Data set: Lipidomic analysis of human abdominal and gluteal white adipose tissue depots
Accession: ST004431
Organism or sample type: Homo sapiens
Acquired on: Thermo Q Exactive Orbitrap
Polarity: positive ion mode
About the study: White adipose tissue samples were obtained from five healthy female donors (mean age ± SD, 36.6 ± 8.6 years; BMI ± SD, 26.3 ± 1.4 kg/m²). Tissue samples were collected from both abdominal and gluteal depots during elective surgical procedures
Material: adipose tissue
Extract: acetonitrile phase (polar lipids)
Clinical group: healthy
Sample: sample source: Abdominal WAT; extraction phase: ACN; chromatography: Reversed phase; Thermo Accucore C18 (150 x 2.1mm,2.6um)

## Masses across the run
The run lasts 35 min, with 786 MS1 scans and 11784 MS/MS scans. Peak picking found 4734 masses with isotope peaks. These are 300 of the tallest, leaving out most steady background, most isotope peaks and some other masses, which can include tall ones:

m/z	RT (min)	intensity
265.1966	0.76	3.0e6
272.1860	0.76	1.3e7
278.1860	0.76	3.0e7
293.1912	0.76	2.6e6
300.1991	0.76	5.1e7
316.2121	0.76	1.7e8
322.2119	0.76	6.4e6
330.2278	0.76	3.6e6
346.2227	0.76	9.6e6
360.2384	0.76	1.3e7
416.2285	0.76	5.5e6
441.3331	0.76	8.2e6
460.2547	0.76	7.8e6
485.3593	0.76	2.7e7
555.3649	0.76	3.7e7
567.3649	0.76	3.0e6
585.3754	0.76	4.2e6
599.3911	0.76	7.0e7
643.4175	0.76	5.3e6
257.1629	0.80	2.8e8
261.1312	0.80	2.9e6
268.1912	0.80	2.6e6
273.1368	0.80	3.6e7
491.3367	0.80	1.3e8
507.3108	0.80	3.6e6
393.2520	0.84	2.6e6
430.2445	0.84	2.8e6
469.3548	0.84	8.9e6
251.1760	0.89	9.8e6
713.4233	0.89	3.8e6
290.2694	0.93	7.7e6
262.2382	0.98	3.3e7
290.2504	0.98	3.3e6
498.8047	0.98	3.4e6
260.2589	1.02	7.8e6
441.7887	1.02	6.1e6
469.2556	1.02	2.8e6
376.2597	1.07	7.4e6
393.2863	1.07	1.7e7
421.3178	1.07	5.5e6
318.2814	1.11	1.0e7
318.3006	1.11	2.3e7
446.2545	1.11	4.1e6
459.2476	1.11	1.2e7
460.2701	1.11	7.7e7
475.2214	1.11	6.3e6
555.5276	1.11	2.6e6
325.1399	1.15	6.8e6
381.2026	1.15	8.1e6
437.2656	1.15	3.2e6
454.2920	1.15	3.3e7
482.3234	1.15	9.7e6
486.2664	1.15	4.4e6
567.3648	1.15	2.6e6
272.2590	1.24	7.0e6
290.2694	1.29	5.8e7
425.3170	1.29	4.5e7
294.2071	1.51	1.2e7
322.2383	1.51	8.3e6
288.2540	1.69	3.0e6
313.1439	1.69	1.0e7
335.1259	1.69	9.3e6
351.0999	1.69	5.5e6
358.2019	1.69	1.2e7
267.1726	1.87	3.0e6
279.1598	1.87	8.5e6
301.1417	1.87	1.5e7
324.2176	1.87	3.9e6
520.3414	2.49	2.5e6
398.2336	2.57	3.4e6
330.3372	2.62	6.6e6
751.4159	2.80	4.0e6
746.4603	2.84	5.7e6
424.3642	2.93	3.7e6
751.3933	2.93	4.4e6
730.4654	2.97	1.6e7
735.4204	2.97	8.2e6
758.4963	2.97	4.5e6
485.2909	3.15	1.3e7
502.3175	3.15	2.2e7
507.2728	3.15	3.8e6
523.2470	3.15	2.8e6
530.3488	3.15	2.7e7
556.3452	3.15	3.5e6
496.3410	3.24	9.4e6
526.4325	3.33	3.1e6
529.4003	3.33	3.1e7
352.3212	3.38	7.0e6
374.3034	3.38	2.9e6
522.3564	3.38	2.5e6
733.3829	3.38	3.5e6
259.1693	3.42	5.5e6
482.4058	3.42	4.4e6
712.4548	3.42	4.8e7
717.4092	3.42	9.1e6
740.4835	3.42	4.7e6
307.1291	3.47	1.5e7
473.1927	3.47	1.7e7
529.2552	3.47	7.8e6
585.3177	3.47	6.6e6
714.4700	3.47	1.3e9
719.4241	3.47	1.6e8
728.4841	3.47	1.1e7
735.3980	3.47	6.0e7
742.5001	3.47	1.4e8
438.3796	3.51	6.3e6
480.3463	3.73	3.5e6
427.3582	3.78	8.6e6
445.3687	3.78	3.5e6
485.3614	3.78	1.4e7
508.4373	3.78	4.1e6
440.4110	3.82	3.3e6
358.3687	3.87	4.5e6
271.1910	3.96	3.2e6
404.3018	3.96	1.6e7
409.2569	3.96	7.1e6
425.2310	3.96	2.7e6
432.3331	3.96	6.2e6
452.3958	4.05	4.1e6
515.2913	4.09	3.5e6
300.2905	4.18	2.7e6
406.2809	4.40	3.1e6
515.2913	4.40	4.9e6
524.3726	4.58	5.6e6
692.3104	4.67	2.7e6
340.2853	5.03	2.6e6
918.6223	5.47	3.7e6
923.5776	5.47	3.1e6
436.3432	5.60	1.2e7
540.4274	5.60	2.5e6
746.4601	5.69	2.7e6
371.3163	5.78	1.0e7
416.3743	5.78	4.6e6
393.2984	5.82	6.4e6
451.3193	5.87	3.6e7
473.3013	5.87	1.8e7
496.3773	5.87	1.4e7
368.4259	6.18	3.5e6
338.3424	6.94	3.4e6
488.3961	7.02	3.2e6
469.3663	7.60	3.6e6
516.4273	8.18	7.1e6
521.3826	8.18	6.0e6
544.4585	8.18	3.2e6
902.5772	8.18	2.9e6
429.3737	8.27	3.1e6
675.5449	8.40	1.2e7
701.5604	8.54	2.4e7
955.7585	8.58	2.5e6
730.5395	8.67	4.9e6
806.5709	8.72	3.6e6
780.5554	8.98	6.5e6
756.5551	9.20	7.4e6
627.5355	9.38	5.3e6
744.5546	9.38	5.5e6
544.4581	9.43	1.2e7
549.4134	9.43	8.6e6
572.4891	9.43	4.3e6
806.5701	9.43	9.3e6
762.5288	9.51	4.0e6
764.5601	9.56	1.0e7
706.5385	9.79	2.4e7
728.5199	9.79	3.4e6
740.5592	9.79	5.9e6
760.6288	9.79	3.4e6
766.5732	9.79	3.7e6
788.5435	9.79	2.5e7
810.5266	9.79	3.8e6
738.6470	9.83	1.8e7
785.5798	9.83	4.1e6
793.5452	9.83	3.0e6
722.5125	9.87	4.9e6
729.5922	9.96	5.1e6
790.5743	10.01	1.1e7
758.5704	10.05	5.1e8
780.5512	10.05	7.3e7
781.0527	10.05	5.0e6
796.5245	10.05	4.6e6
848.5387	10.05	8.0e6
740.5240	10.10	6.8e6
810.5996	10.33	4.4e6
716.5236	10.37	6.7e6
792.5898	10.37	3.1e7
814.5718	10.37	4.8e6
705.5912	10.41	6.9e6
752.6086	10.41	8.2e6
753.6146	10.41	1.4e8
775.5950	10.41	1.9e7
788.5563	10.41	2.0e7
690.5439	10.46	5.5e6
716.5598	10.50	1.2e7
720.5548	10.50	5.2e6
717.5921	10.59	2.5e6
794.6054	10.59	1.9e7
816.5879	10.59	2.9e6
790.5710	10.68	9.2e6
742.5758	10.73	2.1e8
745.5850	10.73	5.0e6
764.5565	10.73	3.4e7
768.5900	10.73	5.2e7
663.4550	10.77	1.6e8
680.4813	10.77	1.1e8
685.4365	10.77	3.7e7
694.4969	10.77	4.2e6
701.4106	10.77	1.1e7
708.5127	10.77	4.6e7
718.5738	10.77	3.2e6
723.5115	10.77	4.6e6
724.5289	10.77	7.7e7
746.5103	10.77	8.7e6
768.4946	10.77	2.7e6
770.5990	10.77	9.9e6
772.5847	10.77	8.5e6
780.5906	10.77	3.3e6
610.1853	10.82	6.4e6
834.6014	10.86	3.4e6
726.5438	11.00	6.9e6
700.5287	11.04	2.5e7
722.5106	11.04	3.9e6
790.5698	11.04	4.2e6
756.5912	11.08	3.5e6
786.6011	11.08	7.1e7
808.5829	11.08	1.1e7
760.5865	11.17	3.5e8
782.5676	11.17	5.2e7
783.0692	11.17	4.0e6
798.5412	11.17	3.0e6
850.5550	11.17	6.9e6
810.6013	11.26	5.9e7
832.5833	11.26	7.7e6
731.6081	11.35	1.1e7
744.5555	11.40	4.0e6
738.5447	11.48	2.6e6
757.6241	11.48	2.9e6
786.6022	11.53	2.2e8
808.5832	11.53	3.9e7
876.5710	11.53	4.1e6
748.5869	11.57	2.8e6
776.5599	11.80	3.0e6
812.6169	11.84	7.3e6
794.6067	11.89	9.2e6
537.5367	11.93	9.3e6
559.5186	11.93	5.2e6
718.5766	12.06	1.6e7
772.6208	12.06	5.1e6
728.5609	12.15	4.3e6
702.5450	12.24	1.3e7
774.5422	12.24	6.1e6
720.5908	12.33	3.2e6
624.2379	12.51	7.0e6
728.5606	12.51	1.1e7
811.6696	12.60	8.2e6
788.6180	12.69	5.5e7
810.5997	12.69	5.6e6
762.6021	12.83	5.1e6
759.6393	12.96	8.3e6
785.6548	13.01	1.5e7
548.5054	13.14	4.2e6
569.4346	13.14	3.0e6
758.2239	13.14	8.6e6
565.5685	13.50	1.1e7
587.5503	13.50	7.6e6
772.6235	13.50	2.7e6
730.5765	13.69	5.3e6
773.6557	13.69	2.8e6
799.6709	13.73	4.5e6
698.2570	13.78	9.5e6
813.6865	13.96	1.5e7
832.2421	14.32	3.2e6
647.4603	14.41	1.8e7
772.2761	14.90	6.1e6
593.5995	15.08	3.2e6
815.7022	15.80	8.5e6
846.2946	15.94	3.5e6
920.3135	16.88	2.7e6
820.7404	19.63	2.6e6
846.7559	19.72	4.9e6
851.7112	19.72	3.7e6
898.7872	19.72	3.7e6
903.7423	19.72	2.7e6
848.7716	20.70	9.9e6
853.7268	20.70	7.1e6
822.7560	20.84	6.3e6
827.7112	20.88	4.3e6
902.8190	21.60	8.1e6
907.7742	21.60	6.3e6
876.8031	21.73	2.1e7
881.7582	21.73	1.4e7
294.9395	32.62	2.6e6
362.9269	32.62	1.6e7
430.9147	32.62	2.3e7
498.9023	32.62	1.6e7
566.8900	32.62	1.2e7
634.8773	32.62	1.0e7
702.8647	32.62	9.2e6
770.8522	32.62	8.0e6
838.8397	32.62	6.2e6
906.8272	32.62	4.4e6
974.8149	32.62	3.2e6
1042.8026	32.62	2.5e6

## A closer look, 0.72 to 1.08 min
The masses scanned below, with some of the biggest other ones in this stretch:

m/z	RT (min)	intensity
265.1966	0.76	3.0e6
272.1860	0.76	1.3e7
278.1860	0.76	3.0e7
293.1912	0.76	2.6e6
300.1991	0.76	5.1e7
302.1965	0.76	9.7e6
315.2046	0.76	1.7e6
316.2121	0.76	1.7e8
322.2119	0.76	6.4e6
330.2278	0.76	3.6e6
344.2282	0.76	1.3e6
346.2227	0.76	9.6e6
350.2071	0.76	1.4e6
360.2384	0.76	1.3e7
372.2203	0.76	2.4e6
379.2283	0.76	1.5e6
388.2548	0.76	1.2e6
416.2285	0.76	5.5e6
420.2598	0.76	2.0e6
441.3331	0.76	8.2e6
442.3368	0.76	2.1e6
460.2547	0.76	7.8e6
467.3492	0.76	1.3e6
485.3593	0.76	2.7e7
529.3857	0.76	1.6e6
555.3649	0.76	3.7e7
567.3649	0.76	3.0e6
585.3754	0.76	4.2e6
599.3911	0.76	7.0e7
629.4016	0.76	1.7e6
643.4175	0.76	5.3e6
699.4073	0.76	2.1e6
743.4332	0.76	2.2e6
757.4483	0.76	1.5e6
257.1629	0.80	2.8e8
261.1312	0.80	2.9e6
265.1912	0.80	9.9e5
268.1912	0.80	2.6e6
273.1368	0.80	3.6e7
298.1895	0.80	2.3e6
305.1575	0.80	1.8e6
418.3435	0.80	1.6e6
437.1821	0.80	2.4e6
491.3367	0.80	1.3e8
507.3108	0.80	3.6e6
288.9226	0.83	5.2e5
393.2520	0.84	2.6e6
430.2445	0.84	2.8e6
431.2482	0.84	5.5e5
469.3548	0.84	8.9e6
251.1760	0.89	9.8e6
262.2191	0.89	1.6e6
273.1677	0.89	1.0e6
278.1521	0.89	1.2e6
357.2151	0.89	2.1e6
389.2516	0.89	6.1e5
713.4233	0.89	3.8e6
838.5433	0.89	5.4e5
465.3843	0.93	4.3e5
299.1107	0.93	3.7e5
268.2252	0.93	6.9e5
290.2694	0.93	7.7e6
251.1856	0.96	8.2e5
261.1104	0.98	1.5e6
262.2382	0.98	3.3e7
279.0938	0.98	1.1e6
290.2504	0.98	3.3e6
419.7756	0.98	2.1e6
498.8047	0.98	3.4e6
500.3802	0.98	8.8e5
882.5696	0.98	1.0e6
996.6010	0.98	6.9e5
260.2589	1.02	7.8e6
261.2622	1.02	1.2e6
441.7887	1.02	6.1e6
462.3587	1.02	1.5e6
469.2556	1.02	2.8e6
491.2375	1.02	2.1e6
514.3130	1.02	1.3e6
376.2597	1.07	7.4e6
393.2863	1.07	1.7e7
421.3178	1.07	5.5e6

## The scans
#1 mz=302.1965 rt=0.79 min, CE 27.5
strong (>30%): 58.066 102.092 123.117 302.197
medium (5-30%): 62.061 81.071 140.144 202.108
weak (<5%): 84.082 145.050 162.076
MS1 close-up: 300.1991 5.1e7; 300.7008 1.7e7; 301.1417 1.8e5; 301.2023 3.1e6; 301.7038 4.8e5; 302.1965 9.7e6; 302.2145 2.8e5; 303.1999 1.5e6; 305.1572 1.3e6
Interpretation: [M+H]+ of C15H27NO5; a weak lead is CC1(C)CC(OC(=O)CCC(=O)O)CC(C)(C)N1CCO or something close to it. (p = 0.50).
Peak formulas, by exact mass: m/z 302.197 C15H28NO5+ (precursor); m/z 202.108 C9H16NO4+; m/z 162.076 C6H12NO4+; m/z 145.050 C6H9O4+; m/z 140.144 C9H18N+; m/z 123.117 C9H15+; m/z 102.092 C5H12NO+; m/z 84.082 C5H10N+; m/z 81.071 C6H9+; m/z 62.061 C2H8NO+; m/z 58.066 C3H8N+

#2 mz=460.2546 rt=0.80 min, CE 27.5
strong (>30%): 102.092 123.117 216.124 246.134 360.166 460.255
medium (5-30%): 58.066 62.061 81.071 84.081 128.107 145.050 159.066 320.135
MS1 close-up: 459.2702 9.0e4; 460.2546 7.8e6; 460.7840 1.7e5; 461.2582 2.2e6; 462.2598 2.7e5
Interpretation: Ranked ion formulas (unconfirmed): C22H38NO9+ 0.77. If C22H38NO9+: assigned ions: 360.166 C16H26NO8+, 320.135 C13H22NO8+, 246.134 C11H20NO5+, 216.124 C10H18NO4+, 159.066 C7H11O4+, 145.050 C6H9O4+, 123.117 C9H15+, 81.071 C6H9+.

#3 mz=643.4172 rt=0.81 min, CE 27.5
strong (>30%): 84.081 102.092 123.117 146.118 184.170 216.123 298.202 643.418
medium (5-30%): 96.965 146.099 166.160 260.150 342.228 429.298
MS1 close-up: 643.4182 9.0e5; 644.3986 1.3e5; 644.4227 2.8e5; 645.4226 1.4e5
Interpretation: Tentative composition C33H59N2O10+. (p = 0.59).
Peak formulas, by exact mass: m/z 643.418 C33H59N2O10+ (precursor); m/z 429.298 C22H41N2O6+; m/z 342.228 C18H32NO5+; m/z 298.202 C16H28NO4+; m/z 260.150 C12H22NO5+; m/z 216.123 C10H18NO4+; m/z 184.170 C11H22NO+; m/z 166.160 C11H20N+; m/z 146.118 C7H16NO2+; m/z 123.117 C9H15+; m/z 102.092 C5H12NO+; m/z 84.081 C5H10N+

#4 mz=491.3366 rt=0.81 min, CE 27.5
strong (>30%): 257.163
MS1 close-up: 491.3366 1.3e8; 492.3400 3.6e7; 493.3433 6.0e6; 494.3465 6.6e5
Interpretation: Tentative composition C28H44N4NaO2+. (p = 0.83).
Peak formulas, by exact mass: m/z 257.163 C14H22N2NaO+

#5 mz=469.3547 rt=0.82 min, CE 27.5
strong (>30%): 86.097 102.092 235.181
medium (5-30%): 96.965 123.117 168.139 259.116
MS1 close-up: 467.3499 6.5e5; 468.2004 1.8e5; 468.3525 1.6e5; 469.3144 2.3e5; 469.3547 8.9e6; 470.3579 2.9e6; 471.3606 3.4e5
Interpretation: Tentative composition C28H45N4O2+. (p = 0.87). Likely class: Benzene and substituted derivatives.
Peak formulas, by exact mass: m/z 235.181 C14H23N2O+; m/z 168.139 C10H18NO+; m/z 123.117 C9H15+; m/z 102.092 C5H12NO+; m/z 86.097 C5H12N+

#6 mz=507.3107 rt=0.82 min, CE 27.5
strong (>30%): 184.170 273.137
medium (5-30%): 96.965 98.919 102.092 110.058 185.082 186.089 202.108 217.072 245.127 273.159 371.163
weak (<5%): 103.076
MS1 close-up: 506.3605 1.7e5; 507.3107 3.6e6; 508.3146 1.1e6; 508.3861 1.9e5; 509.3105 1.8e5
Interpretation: Appears at about the same time as scan 5, and together they fit one molecule, C28H44N4O2, as [M+H]+ there and [M+K]+ here. The ion is then C28H44KN4O2+.
Peak formulas, by exact mass: m/z 273.137 C14H22KN2O+; m/z 186.089 C7H17KNO2+; m/z 184.170 C11H22NO+; m/z 103.076 C5H11O2+; m/z 102.092 C5H12NO+

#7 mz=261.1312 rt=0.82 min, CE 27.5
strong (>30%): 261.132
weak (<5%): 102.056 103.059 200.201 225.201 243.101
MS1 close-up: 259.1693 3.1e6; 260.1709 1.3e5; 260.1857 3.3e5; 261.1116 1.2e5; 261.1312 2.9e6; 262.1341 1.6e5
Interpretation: Tentative composition C10H22NaO6+. A better scan would help confirm this.

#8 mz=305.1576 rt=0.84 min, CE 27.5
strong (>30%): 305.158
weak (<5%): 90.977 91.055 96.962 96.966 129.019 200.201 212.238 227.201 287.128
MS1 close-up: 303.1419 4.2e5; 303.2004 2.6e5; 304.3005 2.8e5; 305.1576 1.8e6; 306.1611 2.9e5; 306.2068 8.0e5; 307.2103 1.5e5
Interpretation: The ion is C12H26NaO7+. This ion alone may not settle the call.

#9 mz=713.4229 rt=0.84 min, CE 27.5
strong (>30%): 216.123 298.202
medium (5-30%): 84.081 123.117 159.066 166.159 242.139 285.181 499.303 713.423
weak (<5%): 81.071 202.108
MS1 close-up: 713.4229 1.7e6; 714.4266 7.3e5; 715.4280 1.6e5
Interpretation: Tentative composition C36H61N2O12+. (p = 0.67).
Peak formulas, by exact mass: m/z 713.423 C36H61N2O12+ (precursor); m/z 499.303 C25H43N2O8+; m/z 298.202 C16H28NO4+; m/z 285.181 C14H25N2O4+; m/z 242.139 C12H20NO4+; m/z 216.123 C10H18NO4+; m/z 202.108 C9H16NO4+; m/z 166.159 C11H20N+; m/z 159.066 C7H11O4+; m/z 123.117 C9H15+; m/z 84.081 C5H10N+; m/z 81.071 C6H9+

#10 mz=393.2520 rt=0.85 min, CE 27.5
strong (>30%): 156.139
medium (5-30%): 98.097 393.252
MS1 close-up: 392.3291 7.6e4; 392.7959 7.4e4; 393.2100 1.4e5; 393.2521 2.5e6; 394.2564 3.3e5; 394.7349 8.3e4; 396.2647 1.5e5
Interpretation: Ranked ion formulas (unconfirmed): C18H38N2O5P+ 0.19. Low-mass fragments fit 156.139 C9H18NO+, 98.097 C6H12N+.

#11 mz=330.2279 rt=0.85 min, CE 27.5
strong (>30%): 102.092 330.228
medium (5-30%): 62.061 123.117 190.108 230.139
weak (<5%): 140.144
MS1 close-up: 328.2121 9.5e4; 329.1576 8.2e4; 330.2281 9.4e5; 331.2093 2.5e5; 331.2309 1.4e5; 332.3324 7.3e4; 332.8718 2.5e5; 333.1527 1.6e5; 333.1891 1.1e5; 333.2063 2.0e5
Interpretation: Likely formula C17H31NO5 ([M+H]+, ion C17H32NO5+). (p = 0.87). Likely class: Fatty Acyls.
Peak formulas, by exact mass: m/z 330.228 C17H32NO5+ (precursor); m/z 230.139 C11H20NO4+; m/z 190.108 C8H16NO4+; m/z 140.144 C9H18N+; m/z 123.117 C9H15+; m/z 102.092 C5H12NO+; m/z 62.061 C2H8NO+
Candidates for C17H31NO5 [M+H]+, with the chance of each: CCOC(=O)CCC(=O)OC1CC(C)(C)N(CCO)C(C)(C)C1 (in silico) 0.20; CCOC(=O)CCC(=O)OC(C)N1C(C)(C)CC(O)CC1(C)C 0.03; not listed 0.77

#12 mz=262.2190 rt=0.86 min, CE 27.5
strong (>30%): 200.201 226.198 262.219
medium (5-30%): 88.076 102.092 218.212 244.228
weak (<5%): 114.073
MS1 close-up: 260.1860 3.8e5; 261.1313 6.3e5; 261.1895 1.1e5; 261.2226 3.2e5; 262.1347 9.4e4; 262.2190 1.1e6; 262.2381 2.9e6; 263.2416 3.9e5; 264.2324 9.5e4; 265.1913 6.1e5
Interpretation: Losses from the precursor: 2 H2O to 226.198. Low-mass fragments fit 102.092 C5H12NO+, 88.076 C4H10NO+. The spectrum may be mixed.

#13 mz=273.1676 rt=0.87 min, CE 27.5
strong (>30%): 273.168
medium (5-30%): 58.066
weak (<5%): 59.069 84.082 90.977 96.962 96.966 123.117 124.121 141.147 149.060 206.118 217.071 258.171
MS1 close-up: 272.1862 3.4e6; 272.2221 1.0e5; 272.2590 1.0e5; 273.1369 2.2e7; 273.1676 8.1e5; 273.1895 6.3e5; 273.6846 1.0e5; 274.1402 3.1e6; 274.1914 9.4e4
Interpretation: The ion is C12H26NaO5+. This ion alone may not settle the call. The spectrum may be mixed.

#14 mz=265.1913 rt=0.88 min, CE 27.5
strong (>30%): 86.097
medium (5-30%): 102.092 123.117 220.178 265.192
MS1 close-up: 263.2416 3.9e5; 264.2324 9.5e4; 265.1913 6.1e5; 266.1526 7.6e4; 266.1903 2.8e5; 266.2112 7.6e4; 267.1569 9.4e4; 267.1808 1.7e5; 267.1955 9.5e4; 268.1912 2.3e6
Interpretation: Tentative composition C15H25N2O2+. This ion alone may not settle the call. (p = 0.79).
Peak formulas, by exact mass: m/z 265.192 C15H25N2O2+ (precursor); m/z 123.117 C9H15+; m/z 102.092 C5H12NO+; m/z 86.097 C5H12N+

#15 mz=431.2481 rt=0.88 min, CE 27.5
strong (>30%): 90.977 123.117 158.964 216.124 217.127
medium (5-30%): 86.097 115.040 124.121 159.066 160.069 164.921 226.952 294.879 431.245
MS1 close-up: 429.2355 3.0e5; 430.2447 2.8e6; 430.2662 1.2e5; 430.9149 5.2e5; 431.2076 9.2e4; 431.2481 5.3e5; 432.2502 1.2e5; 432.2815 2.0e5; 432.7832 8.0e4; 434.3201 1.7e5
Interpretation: The ion is C21H36NO8+. The selected precursor is its M+1 isotope peak. The spectrum may be mixed.

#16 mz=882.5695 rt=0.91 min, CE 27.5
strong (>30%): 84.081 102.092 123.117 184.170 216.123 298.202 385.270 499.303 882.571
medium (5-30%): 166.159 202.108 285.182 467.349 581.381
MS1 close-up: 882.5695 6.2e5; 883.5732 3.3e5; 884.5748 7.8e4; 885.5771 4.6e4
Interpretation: Low-mass fragments fit 166.159 C11H20N+, 123.117 C9H15+, 102.092 C5H12NO+, 84.081 C5H10N+. Commonly read as 84.081 (lysine or pipecolate immonium), though other structures fit.

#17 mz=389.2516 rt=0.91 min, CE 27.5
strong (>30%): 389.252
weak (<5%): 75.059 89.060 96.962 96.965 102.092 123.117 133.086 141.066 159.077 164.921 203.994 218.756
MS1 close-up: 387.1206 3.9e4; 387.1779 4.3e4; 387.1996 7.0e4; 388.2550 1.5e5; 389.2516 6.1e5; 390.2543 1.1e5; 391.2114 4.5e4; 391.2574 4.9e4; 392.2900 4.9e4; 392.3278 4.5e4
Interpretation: Low-mass fragments fit 159.077 C6H11N2O3+, 141.066 C6H9N2O2+, 133.086 C6H13O3+, 123.117 C9H15+, 102.092 C5H12NO+, 89.060 C4H9O2+. Commonly read as 133.086 (polyethylene glycol unit), 89.060 (polyethylene glycol unit), though other structures fit.

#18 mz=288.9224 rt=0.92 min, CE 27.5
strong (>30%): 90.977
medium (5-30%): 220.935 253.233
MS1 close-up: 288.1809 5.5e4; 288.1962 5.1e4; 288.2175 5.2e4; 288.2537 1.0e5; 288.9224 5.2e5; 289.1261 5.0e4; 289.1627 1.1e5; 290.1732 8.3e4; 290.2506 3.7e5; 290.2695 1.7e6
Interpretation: Likely inorganic or metal-containing ion. (p = 0.80)

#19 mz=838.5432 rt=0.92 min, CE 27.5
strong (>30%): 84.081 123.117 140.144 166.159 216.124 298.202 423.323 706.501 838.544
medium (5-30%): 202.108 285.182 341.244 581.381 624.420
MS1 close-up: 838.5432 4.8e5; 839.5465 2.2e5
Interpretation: Losses from the precursor: C5H8O4 to 706.501. Low-mass fragments fit 166.159 C11H20N+, 140.144 C9H18N+, 123.117 C9H15+, 84.081 C5H10N+. Commonly read as 84.081 (lysine or pipecolate immonium), though other structures fit.

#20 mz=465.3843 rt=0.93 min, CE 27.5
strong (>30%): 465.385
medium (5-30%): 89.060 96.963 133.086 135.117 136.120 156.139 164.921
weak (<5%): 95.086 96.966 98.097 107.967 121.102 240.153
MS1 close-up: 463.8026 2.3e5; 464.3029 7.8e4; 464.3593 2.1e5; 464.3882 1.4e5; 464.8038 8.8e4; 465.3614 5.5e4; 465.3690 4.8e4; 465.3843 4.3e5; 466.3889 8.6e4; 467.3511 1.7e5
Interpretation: Low-mass fragments fit 156.139 C9H18NO+, 135.117 C10H15+, 133.086 C6H13O3+, 121.102 C9H13+, 98.097 C6H12N+, 95.086 C7H11+, 89.060 C4H9O2+. Commonly read as 133.086 (polyethylene glycol unit), 89.060 (polyethylene glycol unit), though other structures fit.

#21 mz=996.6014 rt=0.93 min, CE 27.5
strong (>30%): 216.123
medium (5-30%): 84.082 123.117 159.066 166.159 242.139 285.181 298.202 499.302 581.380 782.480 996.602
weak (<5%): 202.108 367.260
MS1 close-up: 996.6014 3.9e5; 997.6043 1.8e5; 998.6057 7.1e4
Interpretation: Low-mass fragments fit 166.159 C11H20N+, 159.066 C7H11O4+, 123.117 C9H15+, 84.082 C5H10N+. Commonly read as 84.082 (lysine or pipecolate immonium), though other structures fit.

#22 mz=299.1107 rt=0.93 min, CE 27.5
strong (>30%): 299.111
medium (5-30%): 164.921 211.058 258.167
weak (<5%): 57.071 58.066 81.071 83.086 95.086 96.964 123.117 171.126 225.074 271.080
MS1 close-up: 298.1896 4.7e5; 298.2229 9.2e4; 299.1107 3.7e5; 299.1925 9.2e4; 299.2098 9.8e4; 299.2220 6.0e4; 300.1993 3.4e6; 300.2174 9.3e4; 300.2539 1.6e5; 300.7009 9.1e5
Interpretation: Tentatively Triethyl citrate, CCOC(=O)CC(O)(CC(=O)OCC)C(=O)OCC (C12H20O7, [M+Na]+). A better scan would help confirm this. (p = 0.52).
Peak formulas, by exact mass: m/z 299.111 C12H20NaO7+ (precursor); m/z 271.080 C10H16NaO7+ loss of C2H4; m/z 225.074 C9H14NaO5+ loss of C3H6O2; m/z 211.058 C8H12NaO5+ loss of C4H8O2; m/z 123.117 C9H15+; m/z 95.086 C7H11+; m/z 83.086 C6H11+; m/z 81.071 C6H9+; m/z 57.071 C4H9+
Candidates for C12H20O7 [M+Na]+, with the chance of each: Triethyl citrate, CCOC(=O)CC(O)(CC(=O)OCC)C(=O)OCC 0.52; not listed 0.48

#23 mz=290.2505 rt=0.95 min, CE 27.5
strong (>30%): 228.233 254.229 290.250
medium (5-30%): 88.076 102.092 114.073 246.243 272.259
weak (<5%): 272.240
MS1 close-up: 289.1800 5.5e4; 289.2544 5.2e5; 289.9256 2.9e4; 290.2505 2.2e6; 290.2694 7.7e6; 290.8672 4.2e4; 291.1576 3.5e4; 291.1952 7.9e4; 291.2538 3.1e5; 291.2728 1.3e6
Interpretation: Losses from the precursor: 2 H2O to 254.229. Low-mass fragments fit 102.092 C5H12NO+, 88.076 C4H10NO+. The spectrum may be mixed.

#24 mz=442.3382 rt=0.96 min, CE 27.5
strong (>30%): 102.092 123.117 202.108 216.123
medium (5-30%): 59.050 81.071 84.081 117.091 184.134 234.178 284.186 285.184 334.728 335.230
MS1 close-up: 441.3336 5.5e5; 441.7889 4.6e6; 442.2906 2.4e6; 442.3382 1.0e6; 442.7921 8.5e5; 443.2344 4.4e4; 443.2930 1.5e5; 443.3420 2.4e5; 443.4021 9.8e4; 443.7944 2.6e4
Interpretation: Tentative composition C24H45N2O5+. The selected precursor is its M+1 isotope peak. (p = 0.59) The spectrum may be mixed.

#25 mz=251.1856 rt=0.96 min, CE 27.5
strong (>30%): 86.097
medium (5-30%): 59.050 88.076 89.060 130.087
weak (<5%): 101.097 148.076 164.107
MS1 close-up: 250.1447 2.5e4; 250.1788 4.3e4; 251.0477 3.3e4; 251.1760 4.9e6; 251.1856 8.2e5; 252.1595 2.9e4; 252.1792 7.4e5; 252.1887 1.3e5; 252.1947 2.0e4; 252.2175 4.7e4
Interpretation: Low-mass fragments fit 89.060 C4H9O2+, 88.076 C4H10NO+, 86.097 C5H12N+. Commonly read as 86.097 (leucine or isoleucine immonium), though other structures fit. The spectrum may be mixed.

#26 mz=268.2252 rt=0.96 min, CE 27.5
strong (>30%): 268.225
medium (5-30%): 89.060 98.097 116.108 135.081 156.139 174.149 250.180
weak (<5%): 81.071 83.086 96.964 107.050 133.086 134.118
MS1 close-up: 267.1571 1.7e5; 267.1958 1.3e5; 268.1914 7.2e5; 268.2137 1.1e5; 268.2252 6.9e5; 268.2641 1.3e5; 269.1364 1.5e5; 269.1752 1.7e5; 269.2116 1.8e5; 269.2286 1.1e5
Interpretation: Low-mass fragments fit 174.149 C9H20NO2+, 134.118 C6H16NO2+, 116.108 C6H14NO+, 89.060 C4H9O2+. Commonly read as 89.060 (polyethylene glycol unit), though other structures fit. The spectrum may be mixed.

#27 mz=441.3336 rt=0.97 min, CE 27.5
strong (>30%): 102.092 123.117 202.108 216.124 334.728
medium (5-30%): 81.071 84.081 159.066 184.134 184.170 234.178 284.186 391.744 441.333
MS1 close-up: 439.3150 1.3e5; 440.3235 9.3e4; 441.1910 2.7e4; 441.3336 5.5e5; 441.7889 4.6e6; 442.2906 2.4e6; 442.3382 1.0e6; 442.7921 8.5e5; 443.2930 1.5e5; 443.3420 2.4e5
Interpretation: Low-mass fragments fit 159.066 C7H11O4+, 123.117 C9H15+, 102.092 C5H12NO+, 84.081 C5H10N+, 81.071 C6H9+. The spectrum may be mixed.

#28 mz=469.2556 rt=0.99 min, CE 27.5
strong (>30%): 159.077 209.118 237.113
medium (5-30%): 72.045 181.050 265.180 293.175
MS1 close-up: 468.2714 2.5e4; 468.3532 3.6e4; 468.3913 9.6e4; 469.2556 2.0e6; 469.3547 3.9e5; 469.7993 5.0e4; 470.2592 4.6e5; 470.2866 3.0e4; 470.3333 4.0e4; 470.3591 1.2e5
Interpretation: Ranked ion formulas (unconfirmed): C23H37N2O8+ 0.84. Top candidate: [M+H]+ of C23H36N2O8. If C23H37N2O8+: fragment formulas: 293.175 C17H25O4+, 265.180 C16H25O3+, 237.113 C13H17O4+, 209.118 C12H17O3+, 181.050 C9H9O4+, 159.077 C6H11N2O3+, 72.045 C3H6NO+.

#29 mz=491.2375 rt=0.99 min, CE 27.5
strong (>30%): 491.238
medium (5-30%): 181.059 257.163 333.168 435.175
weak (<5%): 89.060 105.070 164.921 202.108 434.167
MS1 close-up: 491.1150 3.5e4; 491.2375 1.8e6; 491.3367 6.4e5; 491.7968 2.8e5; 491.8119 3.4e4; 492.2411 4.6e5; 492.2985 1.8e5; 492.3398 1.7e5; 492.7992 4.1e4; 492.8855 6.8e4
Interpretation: Ranked ion formulas (unconfirmed): C23H36N2NaO8+ 0.82. Top candidate: [M+Na]+ of C23H36N2O8. If C23H36N2NaO8+: assigned product ions: 435.175 C19H28N2NaO8+, 257.163 C14H22N2NaO+, 202.108 C9H16NO4+, 181.059 C6H10N2NaO3+, 105.070 C8H9+, 89.060 C4H9O2+. Losses from the precursor: C4H8 to 435.175.

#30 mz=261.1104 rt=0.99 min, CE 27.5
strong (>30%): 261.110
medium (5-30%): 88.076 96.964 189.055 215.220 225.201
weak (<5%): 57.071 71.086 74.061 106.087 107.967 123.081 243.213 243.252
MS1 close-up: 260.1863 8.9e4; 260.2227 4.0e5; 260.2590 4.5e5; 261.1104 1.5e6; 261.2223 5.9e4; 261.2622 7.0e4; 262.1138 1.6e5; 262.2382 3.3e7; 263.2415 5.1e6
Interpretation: Low-mass fragments fit 123.081 C8H11O+, 106.087 C4H12NO2+, 88.076 C4H10NO+, 74.061 C3H8NO+, 71.086 C5H11+.

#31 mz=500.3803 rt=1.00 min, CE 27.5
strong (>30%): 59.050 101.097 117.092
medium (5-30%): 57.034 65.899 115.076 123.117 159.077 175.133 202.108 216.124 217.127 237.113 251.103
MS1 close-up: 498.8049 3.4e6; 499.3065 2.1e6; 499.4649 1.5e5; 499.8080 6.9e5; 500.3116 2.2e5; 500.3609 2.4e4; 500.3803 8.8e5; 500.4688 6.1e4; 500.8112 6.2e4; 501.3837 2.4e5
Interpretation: Tentative composition C24H54NO9+. The call may need more than this one scan. (p = 0.58).
Peak formulas, by exact mass: m/z 237.113 C13H17O4+; m/z 216.124 C10H18NO4+; m/z 202.108 C9H16NO4+; m/z 175.133 C9H19O3+; m/z 123.117 C9H15+; m/z 117.092 C6H13O2+; m/z 115.076 C6H11O2+; m/z 101.097 C6H13O+; m/z 59.050 C3H7O+; m/z 57.034 C3H5O+

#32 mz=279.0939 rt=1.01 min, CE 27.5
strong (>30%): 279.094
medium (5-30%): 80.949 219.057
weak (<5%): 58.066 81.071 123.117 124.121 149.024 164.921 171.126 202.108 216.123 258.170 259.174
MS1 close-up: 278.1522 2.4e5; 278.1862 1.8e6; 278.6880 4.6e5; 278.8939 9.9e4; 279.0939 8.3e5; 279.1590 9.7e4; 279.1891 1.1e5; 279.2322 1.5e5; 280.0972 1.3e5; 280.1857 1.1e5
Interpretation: Tentative composition C18H16OP+. The spectrum may be mixed.

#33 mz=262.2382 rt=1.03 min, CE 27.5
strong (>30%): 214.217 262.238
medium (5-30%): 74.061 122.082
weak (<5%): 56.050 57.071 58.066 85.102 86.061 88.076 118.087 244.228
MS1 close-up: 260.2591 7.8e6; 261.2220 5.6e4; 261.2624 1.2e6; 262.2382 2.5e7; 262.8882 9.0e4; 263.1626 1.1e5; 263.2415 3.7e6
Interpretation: [M+H]+ of C14H31NO3; a weak lead is N,N-bis(2-hydroxyethyl)decan-1-amine oxide, CCCCCCCCCC[N+]([O-])(CCO)CCO or something close to it. (p = 0.64).
Peak formulas, by exact mass: m/z 262.238 C14H32NO3+ (precursor); m/z 244.228 C14H30NO2+ loss of H2O; m/z 214.217 C13H28NO+ loss of CH4O2; m/z 122.082 C4H12NO3+; m/z 118.087 C5H12NO2+; m/z 88.076 C4H10NO+; m/z 86.061 C4H8NO+; m/z 85.102 C6H13+; m/z 74.061 C3H8NO+; m/z 58.066 C3H8N+; m/z 57.071 C4H9+; m/z 56.050 C3H6N+

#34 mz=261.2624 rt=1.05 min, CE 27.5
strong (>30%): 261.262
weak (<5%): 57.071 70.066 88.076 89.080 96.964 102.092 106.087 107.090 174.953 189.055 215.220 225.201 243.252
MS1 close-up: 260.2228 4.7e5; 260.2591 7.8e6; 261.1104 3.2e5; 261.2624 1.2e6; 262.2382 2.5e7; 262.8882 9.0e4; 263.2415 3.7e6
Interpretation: The ion is C15H34NO2+. The selected precursor is its M+1 isotope peak.

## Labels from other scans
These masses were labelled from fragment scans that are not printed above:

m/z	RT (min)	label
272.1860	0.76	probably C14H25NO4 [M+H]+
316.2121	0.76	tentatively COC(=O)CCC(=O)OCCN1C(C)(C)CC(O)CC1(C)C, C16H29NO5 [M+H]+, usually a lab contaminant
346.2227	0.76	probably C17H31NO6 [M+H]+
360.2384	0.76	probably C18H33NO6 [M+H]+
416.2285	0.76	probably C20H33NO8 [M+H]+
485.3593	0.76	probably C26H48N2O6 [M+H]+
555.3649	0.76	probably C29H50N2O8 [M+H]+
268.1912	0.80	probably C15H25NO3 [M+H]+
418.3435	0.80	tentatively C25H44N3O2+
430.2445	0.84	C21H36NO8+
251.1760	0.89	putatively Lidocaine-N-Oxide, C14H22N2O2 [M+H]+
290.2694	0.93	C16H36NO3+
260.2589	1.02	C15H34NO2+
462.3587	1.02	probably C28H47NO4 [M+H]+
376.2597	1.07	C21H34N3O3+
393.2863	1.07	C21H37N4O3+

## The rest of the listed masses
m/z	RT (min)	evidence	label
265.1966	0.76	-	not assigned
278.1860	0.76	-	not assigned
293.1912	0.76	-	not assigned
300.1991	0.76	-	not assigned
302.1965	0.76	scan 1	tentatively CC1(C)CC(OC(=O)CCC(=O)O)CC(C)(C)N1CCO or an isomer, C15H27NO5 [M+H]+, usually a lab contaminant
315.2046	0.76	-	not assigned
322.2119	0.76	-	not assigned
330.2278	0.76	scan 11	probably C17H31NO5 [M+H]+
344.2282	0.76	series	likely an ethoxylated polymer, in a series 44.026 Da apart in neutral mass
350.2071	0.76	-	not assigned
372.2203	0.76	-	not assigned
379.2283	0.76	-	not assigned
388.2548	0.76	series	likely an ethoxylated polymer, in a series 44.026 Da apart in neutral mass
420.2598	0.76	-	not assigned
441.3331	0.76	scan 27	not assigned
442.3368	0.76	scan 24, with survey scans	probably an isotope peak of 441.3331
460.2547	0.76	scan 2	not assigned
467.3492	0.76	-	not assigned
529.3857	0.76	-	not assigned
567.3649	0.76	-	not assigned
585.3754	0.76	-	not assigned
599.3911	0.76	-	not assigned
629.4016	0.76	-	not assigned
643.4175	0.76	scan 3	tentatively C33H59N2O10+
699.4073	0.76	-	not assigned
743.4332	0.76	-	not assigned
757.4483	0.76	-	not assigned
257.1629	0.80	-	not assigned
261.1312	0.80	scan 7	tentatively C10H22NaO6+, in a PEG-type series, so probably a contaminant
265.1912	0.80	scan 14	tentatively C15H25N2O2+
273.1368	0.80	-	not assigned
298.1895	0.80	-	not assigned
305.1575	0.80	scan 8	probably C12H26NaO7+, in a PEG-type series, so probably a contaminant
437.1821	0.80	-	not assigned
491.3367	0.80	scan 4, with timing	probably [M+Na]+ of the molecule that gives 469.3548 (tentatively C28H44N4O2)
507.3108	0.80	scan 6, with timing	probably [M+K]+ of the molecule that gives 469.3548 (tentatively C28H44N4O2)
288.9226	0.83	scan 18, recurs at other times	probably an inorganic or metal-containing ion (perhaps background, or a peak's tail)
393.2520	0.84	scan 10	not assigned
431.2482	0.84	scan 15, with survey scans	probably an isotope peak of 430.2445
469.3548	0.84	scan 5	tentatively C28H45N4O2+, which with 491.3367 and 507.3108 fits [M+H]+ of C28H44N4O2
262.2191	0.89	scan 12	not assigned
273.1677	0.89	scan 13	probably C12H26NaO5+ (the spectrum may be mixed)
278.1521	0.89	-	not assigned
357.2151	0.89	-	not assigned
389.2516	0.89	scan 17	not assigned
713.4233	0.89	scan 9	tentatively C36H61N2O12+
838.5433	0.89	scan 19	not assigned
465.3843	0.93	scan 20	not assigned
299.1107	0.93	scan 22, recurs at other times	tentatively Triethyl citrate, C12H20O7 [M+Na]+, usually a lab contaminant (perhaps background, or a peak's tail)
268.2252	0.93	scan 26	not assigned
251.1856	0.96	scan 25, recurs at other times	not assigned (perhaps background, or a peak's tail)
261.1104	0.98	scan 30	not assigned
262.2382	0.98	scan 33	tentatively N,N-bis(2-hydroxyethyl)decan-1-amine oxide or an isomer, C14H31NO3 [M+H]+, usually a lab contaminant
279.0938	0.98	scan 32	tentatively C18H16OP+ (the spectrum may be mixed)
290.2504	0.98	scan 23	not assigned
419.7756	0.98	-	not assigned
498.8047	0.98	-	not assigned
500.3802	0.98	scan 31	tentatively C24H54NO9+
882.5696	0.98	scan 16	not assigned
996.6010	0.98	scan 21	not assigned
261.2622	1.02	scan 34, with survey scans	probably an isotope peak of 260.2589
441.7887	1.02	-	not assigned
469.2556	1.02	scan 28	not assigned
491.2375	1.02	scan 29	not assigned
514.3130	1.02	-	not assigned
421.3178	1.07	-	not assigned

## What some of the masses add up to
- At 0.84 min, 3 masses probably come from one molecule, C28H44N4O2: 469.3548 [M+H]+, 491.3367 [M+Na]+ and 507.3108 [M+K]+.